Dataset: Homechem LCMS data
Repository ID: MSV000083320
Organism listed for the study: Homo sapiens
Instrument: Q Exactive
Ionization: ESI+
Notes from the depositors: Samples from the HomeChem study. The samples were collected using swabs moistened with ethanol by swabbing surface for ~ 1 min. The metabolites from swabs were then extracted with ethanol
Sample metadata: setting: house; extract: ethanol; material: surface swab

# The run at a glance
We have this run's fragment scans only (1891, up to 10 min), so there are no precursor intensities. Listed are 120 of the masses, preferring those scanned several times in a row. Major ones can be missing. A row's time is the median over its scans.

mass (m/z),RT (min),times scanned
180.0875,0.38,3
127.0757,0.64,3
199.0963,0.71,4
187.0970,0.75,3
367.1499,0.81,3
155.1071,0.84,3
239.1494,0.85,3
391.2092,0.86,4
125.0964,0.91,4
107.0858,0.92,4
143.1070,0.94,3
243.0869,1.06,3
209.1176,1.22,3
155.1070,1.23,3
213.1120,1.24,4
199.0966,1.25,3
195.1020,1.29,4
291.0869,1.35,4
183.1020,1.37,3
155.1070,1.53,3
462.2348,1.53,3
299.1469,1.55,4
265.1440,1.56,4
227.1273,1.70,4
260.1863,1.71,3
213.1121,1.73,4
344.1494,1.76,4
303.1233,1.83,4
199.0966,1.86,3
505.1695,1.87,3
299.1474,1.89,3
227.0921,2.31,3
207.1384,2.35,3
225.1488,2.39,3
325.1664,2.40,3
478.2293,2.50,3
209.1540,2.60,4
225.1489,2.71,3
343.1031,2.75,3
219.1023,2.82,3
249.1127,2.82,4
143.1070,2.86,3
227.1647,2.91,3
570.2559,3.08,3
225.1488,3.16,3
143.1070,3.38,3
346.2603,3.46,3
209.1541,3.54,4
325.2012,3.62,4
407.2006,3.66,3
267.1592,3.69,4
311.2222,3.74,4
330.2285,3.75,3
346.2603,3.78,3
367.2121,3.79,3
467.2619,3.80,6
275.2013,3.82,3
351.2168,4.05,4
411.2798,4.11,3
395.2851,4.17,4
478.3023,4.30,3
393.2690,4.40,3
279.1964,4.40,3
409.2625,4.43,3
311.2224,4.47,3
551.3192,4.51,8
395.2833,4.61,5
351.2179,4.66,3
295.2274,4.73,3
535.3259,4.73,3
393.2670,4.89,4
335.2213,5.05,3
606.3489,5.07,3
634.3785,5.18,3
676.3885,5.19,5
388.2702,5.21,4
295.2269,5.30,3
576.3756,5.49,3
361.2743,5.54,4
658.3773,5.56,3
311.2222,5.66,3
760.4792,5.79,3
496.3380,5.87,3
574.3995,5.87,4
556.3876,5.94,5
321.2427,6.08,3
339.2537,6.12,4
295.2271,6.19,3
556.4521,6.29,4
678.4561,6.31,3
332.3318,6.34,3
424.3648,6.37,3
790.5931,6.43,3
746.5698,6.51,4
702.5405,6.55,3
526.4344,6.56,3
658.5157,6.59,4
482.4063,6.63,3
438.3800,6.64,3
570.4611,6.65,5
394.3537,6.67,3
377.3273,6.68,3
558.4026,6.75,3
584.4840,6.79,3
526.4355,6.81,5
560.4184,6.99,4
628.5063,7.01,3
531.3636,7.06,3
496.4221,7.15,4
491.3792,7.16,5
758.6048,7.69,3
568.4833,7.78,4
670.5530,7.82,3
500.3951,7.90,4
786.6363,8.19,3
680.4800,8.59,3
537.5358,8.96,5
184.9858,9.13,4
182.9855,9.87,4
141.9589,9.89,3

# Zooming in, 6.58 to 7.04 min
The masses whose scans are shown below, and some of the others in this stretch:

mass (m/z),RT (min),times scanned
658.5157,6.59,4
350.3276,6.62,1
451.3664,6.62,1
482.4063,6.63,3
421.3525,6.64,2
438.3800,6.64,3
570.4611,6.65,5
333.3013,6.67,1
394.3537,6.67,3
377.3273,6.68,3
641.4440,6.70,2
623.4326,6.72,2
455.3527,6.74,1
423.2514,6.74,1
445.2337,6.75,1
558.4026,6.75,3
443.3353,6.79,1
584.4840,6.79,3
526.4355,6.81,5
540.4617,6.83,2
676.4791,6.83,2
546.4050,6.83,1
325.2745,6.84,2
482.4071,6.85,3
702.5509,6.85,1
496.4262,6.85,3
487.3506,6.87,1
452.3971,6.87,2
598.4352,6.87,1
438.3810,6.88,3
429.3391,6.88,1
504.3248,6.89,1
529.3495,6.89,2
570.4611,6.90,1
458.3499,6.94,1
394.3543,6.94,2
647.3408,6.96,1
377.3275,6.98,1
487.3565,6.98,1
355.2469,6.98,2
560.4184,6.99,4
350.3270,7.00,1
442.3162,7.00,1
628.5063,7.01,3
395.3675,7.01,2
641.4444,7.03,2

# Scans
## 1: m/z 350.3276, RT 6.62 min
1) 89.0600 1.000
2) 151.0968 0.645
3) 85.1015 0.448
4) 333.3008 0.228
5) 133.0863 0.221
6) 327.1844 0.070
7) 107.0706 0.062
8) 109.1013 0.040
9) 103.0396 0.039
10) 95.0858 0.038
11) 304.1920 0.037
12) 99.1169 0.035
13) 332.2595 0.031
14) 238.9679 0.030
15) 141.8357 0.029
Neutral losses: NH3 to 333.3008. [M+NH4]+ of C19H40O4; a weak lead is 2-[2-(2-tridecoxyethoxy)ethoxy]ethanol, CCCCCCCCCCCCCOCCOCCOCCO or something close to it. (p = 0.56) Class: Organooxygen compounds.

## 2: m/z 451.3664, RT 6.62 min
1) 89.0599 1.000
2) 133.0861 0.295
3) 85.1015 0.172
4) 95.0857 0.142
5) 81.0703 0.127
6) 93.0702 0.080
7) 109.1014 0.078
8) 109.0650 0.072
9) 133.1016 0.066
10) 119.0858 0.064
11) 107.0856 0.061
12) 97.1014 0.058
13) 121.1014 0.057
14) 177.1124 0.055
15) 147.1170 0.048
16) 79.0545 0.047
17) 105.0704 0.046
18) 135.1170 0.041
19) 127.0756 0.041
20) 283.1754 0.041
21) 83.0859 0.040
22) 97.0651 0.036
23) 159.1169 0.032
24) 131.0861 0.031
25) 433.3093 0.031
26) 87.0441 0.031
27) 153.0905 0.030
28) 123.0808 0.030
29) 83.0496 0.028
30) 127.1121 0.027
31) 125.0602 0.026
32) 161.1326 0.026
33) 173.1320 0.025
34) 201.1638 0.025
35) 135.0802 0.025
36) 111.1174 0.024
Best ion formula, uncertain: C24H51O7+. This ion alone may not settle the call. (p = 0.55)

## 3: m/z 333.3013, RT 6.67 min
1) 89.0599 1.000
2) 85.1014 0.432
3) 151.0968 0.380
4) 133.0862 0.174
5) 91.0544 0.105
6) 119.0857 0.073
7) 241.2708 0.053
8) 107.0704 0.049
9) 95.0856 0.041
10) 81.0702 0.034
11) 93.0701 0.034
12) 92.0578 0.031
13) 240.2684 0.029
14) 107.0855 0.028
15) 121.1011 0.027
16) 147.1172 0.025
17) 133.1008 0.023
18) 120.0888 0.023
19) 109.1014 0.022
Appears at about the same time as scan 1, and the two masses fit one molecule, C19H40O4, as [M+NH4]+ there and [M+H]+ here. The ion is then C19H41O4+.

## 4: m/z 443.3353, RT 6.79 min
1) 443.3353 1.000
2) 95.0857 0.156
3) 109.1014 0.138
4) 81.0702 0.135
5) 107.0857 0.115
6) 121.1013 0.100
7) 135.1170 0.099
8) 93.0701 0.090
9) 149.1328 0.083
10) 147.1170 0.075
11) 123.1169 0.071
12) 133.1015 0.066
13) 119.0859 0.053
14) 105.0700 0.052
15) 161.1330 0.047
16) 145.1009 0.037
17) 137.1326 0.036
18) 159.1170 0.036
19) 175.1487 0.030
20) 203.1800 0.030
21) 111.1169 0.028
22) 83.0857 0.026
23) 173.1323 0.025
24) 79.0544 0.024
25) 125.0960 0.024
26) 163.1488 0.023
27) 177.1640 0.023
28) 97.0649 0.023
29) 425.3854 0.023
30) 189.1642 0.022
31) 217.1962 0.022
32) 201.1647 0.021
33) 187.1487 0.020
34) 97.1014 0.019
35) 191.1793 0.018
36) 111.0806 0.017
Best ion formula, uncertain: C23H48NaO6+. This ion alone may not settle the call. (p = 0.72)

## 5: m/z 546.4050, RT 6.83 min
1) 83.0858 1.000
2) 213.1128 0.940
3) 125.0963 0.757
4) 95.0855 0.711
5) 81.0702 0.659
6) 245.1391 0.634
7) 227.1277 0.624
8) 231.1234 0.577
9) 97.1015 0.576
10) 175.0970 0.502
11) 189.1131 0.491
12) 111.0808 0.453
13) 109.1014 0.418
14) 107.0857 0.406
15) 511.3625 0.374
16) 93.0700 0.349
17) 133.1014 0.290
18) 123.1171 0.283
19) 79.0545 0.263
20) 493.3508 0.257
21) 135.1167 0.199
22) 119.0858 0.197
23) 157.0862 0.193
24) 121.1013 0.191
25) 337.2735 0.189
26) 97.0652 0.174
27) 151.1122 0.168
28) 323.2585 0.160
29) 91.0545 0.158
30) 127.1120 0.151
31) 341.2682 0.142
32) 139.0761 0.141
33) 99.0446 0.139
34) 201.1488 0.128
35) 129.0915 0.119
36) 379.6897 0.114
By mass alone: 111.0808 C7H11O+, 97.1015 C7H13+, 95.0855 C7H11+, 83.0858 C6H11+, 81.0702 C6H9+. Formula: undetermined. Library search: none.

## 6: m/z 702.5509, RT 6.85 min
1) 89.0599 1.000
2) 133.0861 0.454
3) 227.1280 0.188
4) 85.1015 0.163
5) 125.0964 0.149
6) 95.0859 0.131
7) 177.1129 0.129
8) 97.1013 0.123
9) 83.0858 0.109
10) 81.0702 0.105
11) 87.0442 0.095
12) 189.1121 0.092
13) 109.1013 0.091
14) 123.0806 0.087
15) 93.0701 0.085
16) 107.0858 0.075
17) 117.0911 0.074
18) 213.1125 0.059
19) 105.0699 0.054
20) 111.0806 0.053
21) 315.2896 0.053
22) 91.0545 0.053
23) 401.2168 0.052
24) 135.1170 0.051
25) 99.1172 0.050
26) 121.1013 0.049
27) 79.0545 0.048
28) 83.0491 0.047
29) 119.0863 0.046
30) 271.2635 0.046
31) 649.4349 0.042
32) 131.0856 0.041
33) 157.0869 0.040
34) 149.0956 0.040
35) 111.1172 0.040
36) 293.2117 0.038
By mass alone: 97.1013 C7H13+, 95.0859 C7H11+, 89.0599 C4H9O2+, 85.1015 C6H13+, 83.0858 C6H11+. Ranked ion formulas (unconfirmed): C39H76NO9+, score 0.38. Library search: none.

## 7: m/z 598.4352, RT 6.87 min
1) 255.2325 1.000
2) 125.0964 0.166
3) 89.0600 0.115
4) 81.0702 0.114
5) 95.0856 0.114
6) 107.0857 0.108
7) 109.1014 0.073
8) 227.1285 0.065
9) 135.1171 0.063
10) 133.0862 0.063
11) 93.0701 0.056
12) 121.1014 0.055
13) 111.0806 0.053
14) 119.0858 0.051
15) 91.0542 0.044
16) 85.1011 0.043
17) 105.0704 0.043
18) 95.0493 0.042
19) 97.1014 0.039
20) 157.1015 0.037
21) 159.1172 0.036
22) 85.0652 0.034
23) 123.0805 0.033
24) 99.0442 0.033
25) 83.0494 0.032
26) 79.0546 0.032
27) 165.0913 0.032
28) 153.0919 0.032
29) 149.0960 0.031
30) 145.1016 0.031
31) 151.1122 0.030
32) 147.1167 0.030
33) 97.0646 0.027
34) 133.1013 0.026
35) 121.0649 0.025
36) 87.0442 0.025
By mass alone: 109.1014 C8H13+, 107.0857 C8H11+, 95.0856 C7H11+, 89.0600 C4H9O2+, 81.0702 C6H9+. Ranked ion formulas (unconfirmed): C33H60NO8+, score 0.15. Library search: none.

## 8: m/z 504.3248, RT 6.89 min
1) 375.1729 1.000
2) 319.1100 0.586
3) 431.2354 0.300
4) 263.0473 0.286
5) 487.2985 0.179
Neutral losses: NH3 to 487.2985. [M+NH4]+ of C29H43O4P; best candidate, uncertain: CC(C)(C)c1cc2c(c(C(C)(C)C)c1)OP(=O)(O)Oc1c(cc(C(C)(C)C)cc1C(C)(C)C)C2. (p = 0.63).
Structure candidates for C29H43O4P [M+NH4]+, most likely first: CC(C)(C)c1cc2c(c(C(C)(C)C)c1)OP(=O)(O)Oc1c(cc(C(C)(C)C)cc1C(C)(C)C)C2: 63%; something else: 37%

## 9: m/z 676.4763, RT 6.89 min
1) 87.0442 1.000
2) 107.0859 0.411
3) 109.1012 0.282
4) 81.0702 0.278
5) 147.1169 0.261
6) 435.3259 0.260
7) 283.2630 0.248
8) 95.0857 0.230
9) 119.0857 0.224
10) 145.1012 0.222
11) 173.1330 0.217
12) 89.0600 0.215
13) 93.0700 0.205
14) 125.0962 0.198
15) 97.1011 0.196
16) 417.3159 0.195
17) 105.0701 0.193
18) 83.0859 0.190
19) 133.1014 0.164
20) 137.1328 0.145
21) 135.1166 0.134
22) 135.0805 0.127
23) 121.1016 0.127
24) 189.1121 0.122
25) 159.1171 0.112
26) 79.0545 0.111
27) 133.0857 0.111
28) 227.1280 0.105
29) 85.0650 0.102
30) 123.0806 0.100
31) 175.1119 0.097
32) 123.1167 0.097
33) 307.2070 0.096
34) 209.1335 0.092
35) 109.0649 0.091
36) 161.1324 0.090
By mass alone: 147.1169 C11H15+, 109.1012 C8H13+, 107.0859 C8H11+, 87.0442 C4H7O2+, 81.0702 C6H9+. Formula: undetermined. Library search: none.

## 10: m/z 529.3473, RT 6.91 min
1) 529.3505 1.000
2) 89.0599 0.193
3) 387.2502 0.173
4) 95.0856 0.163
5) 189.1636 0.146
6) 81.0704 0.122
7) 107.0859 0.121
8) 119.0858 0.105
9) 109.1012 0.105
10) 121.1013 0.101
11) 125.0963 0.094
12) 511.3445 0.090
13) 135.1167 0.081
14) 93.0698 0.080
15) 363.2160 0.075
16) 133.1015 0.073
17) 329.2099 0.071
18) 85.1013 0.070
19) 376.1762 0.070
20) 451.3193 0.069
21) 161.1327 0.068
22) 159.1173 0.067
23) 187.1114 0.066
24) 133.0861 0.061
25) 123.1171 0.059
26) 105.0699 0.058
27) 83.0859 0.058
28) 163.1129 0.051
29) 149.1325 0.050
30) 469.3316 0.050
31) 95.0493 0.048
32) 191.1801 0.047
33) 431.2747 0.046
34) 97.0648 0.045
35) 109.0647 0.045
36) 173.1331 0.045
By mass alone: 119.0858 C9H11+, 107.0859 C8H11+, 95.0856 C7H11+, 89.0599 C4H9O2+, 81.0704 C6H9+. Formula: undetermined. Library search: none.

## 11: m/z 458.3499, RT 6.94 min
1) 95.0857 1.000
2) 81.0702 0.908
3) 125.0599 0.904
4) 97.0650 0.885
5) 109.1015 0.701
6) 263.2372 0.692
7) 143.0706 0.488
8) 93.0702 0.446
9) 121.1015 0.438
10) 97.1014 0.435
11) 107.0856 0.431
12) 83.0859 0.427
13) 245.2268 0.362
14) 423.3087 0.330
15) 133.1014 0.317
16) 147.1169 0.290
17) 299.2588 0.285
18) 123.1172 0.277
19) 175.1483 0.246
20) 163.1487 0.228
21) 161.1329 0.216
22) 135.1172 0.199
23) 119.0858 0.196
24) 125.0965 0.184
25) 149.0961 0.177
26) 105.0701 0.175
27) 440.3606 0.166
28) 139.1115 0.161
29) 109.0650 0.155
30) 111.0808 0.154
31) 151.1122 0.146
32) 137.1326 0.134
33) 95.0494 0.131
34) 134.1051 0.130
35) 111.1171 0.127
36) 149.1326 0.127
By mass alone: 125.0599 C7H9O2+, 109.1015 C8H13+, 97.0650 C6H9O+, 95.0857 C7H11+, 81.0702 C6H9+. Ranked ion formulas (unconfirmed): C25H48NO6+, score 0.60. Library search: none.

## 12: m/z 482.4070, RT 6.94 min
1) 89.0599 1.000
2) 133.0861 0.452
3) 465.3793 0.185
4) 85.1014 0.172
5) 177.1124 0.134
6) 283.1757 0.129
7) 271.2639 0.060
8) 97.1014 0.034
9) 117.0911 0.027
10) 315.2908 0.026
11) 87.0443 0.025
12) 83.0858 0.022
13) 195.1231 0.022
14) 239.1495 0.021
Ion C25H56NO7+, likely [M+NH4]+ of C25H52O7; structure open. (p = 0.99) Class: Organooxygen compounds.

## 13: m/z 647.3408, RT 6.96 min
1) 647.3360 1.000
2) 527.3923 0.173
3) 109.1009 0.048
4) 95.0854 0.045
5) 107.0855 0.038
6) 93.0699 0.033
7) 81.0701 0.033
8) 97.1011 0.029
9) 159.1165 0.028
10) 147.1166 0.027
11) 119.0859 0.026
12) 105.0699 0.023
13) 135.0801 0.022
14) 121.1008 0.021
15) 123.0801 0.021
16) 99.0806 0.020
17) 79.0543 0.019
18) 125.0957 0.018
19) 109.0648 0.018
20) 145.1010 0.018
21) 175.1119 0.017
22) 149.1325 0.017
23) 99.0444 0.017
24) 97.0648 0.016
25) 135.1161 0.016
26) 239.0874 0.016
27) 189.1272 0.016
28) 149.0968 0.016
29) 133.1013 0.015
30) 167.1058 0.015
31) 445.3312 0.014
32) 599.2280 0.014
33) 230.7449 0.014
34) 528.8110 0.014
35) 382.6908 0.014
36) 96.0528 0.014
By mass alone: 109.1009 C8H13+, 107.0855 C8H11+, 95.0854 C7H11+, 93.0699 C7H9+, 81.0701 C6H9+. Formula: undetermined. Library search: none.

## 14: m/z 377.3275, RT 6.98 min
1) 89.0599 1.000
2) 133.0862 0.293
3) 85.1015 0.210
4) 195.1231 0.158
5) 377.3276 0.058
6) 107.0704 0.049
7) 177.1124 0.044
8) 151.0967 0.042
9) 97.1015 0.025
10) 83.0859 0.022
Ion C21H45O5+, likely [M+H]+ of C21H44O5; structure open. (p = 0.98).
Structure candidates for C21H44O5 [M+H]+, most likely first: 2-[2-[2-(2-tridecoxyethoxy)ethoxy]ethoxy]ethanol, CCCCCCCCCCCCCOCCOCCOCCOCCO: 43%; 2-[2-[2-[2-(11-methyldodecoxy)ethoxy]ethoxy]ethoxy]ethanol, CC(C)CCCCCCCCCCOCCOCCOCCOCCO: 5%; something else: 52%

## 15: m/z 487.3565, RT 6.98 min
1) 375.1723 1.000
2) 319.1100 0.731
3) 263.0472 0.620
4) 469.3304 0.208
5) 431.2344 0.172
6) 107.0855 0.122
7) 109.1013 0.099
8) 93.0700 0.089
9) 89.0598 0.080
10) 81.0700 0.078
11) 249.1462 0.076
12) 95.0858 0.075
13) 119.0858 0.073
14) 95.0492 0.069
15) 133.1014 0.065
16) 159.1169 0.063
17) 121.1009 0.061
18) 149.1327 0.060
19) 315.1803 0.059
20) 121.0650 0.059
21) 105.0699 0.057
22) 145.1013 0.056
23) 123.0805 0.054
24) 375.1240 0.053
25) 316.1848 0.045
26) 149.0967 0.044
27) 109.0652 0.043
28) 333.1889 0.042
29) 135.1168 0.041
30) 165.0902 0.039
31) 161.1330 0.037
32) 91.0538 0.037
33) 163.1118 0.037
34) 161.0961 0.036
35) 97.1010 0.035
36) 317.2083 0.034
By mass alone: 109.1013 C8H13+, 107.0855 C8H11+, 93.0700 C7H9+, 89.0598 C4H9O2+, 81.0700 C6H9+. Formula: undetermined. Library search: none.

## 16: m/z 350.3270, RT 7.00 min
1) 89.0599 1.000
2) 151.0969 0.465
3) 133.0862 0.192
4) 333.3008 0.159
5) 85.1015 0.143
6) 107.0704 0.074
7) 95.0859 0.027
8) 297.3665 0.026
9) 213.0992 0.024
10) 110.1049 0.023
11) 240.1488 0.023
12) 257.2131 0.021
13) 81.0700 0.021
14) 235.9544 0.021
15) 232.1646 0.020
Neutral losses: NH3 to 333.3008. [M+NH4]+ of C19H40O4; a weak lead is 2-[2-(2-tridecoxyethoxy)ethoxy]ethanol, CCCCCCCCCCCCCOCCOCCOCCO or something close to it. (p = 0.55) Class: Organooxygen compounds.

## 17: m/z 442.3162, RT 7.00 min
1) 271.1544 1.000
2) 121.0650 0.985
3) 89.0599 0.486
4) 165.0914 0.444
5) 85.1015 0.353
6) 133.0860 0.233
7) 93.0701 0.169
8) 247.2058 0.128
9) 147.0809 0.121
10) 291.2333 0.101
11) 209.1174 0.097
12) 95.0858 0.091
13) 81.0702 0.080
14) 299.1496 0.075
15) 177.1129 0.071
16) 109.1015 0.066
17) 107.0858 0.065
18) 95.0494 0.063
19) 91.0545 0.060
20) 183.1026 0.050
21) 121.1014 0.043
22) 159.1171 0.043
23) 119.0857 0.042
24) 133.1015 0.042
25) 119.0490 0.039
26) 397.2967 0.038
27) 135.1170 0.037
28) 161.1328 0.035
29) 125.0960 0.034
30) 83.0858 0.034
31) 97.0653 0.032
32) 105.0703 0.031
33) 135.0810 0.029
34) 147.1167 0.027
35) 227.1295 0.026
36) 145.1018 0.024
Ion C24H44NO6+, likely [M+NH4]+ of C24H40O6; structure open. (p = 0.76)

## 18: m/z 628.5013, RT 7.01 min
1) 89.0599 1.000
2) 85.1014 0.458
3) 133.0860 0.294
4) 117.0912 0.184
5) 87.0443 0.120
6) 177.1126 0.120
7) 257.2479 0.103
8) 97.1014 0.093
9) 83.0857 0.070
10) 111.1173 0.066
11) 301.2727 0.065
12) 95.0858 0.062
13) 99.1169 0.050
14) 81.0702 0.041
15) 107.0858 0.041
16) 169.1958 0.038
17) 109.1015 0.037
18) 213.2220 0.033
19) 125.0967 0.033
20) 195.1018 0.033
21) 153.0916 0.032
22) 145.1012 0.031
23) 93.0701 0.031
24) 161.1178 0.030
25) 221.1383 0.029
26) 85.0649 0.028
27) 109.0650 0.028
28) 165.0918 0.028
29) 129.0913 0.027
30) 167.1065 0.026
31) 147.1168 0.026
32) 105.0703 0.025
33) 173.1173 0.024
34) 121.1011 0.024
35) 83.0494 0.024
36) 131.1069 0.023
[M+NH4]+ of C32H66O10; a weak lead is CCCCCCCCCCCCCCOCCOCCOCCOCCOCCOCCOCCOCCOCCO or something close to it. (p = 0.52) Class: Organooxygen compounds.

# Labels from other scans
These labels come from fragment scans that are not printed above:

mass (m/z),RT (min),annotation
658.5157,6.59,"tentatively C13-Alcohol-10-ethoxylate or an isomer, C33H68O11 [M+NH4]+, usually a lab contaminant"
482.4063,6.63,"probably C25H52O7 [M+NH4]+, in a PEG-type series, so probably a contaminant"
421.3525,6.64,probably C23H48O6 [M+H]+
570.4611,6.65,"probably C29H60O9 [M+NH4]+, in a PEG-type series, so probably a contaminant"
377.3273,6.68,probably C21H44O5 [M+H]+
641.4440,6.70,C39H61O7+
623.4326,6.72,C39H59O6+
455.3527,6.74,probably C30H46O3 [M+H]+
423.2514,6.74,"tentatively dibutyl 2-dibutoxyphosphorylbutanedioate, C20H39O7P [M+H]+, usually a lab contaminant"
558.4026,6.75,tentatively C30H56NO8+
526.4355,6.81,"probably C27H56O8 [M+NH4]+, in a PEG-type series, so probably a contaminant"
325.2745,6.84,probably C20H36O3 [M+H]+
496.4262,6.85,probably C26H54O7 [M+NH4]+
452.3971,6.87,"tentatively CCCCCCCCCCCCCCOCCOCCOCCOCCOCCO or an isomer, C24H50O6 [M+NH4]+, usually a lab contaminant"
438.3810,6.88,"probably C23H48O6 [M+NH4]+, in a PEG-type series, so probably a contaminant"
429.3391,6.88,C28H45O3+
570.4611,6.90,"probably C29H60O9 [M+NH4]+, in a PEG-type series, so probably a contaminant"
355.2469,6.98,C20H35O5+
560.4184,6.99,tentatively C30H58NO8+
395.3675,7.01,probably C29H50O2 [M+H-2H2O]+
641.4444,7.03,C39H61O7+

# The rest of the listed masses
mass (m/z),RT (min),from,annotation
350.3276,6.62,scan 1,"tentatively 2-[2-(2-tridecoxyethoxy)ethoxy]ethanol or an isomer, C19H40O4 [M+NH4]+, usually a lab contaminant"
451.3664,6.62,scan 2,tentatively C24H51O7+
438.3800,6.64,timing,probably [M+NH4]+ of the molecule that gives 421.3525 (C23H48O6)
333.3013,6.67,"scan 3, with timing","probably [M+H]+ of the molecule that gives 350.3276 (tentatively 2-[2-(2-tridecoxyethoxy)ethoxy]ethanol or an isomer), usually a lab contaminant"
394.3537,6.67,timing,probably [M+NH4]+ of the molecule that gives 377.3273 (C21H44O5)
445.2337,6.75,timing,"probably [M+Na]+ of the molecule that gives 423.2514 (tentatively dibutyl 2-dibutoxyphosphorylbutanedioate), usually a lab contaminant"
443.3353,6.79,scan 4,tentatively C23H48NaO6+
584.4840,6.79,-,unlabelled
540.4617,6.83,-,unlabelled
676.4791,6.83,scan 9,unlabelled
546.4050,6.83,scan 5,unlabelled
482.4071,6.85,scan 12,"probably C25H52O7 [M+NH4]+, in a PEG-type series, so probably a contaminant"
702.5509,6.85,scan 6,unlabelled
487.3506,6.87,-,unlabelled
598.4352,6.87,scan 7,unlabelled
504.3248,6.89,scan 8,"tentatively CC(C)(C)c1cc2c(c(C(C)(C)C)c1)OP(=O)(O)Oc1c(cc(C(C)(C)C)cc1C(C)(C)C)C2, C29H43O4P [M+NH4]+, usually a lab contaminant"
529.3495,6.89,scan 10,unlabelled
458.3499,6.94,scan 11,unlabelled
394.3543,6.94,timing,probably [M+NH4]+ of the molecule that gives 377.3275 (C21H44O5)
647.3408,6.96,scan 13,unlabelled
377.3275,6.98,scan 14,probably C21H44O5 [M+H]+
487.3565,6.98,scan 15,unlabelled
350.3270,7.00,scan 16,"tentatively 2-[2-(2-tridecoxyethoxy)ethoxy]ethanol or an isomer, C19H40O4 [M+NH4]+, usually a lab contaminant"
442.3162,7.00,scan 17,probably C24H40O6 [M+NH4]+
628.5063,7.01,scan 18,"tentatively CCCCCCCCCCCCCCOCCOCCOCCOCCOCCOCCOCCOCCOCCO or an isomer, C32H66O10 [M+NH4]+, usually a lab contaminant"

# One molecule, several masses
- At 6.62 min, 2 masses probably come from one molecule, tentatively 2-[2-(2-tridecoxyethoxy)ethoxy]ethanol or an isomer (C19H40O4), usually a lab contaminant: 350.3276 [M+NH4]+ and 333.3013 [M+H]+.
- At 6.64 min, 2 masses probably come from one molecule, C23H48O6: 421.3525 [M+H]+ and 438.3800 [M+NH4]+.
- At 6.68 min, 2 masses probably come from one molecule, C21H44O5: 377.3273 [M+H]+ and 394.3537 [M+NH4]+.
- At 6.74 min, 2 masses probably come from one molecule, tentatively dibutyl 2-dibutoxyphosphorylbutanedioate (C20H39O7P), usually a lab contaminant: 423.2514 [M+H]+ and 445.2337 [M+Na]+.
- At 6.98 min, 2 masses probably come from one molecule, C21H44O5: 377.3275 [M+H]+ and 394.3543 [M+NH4]+.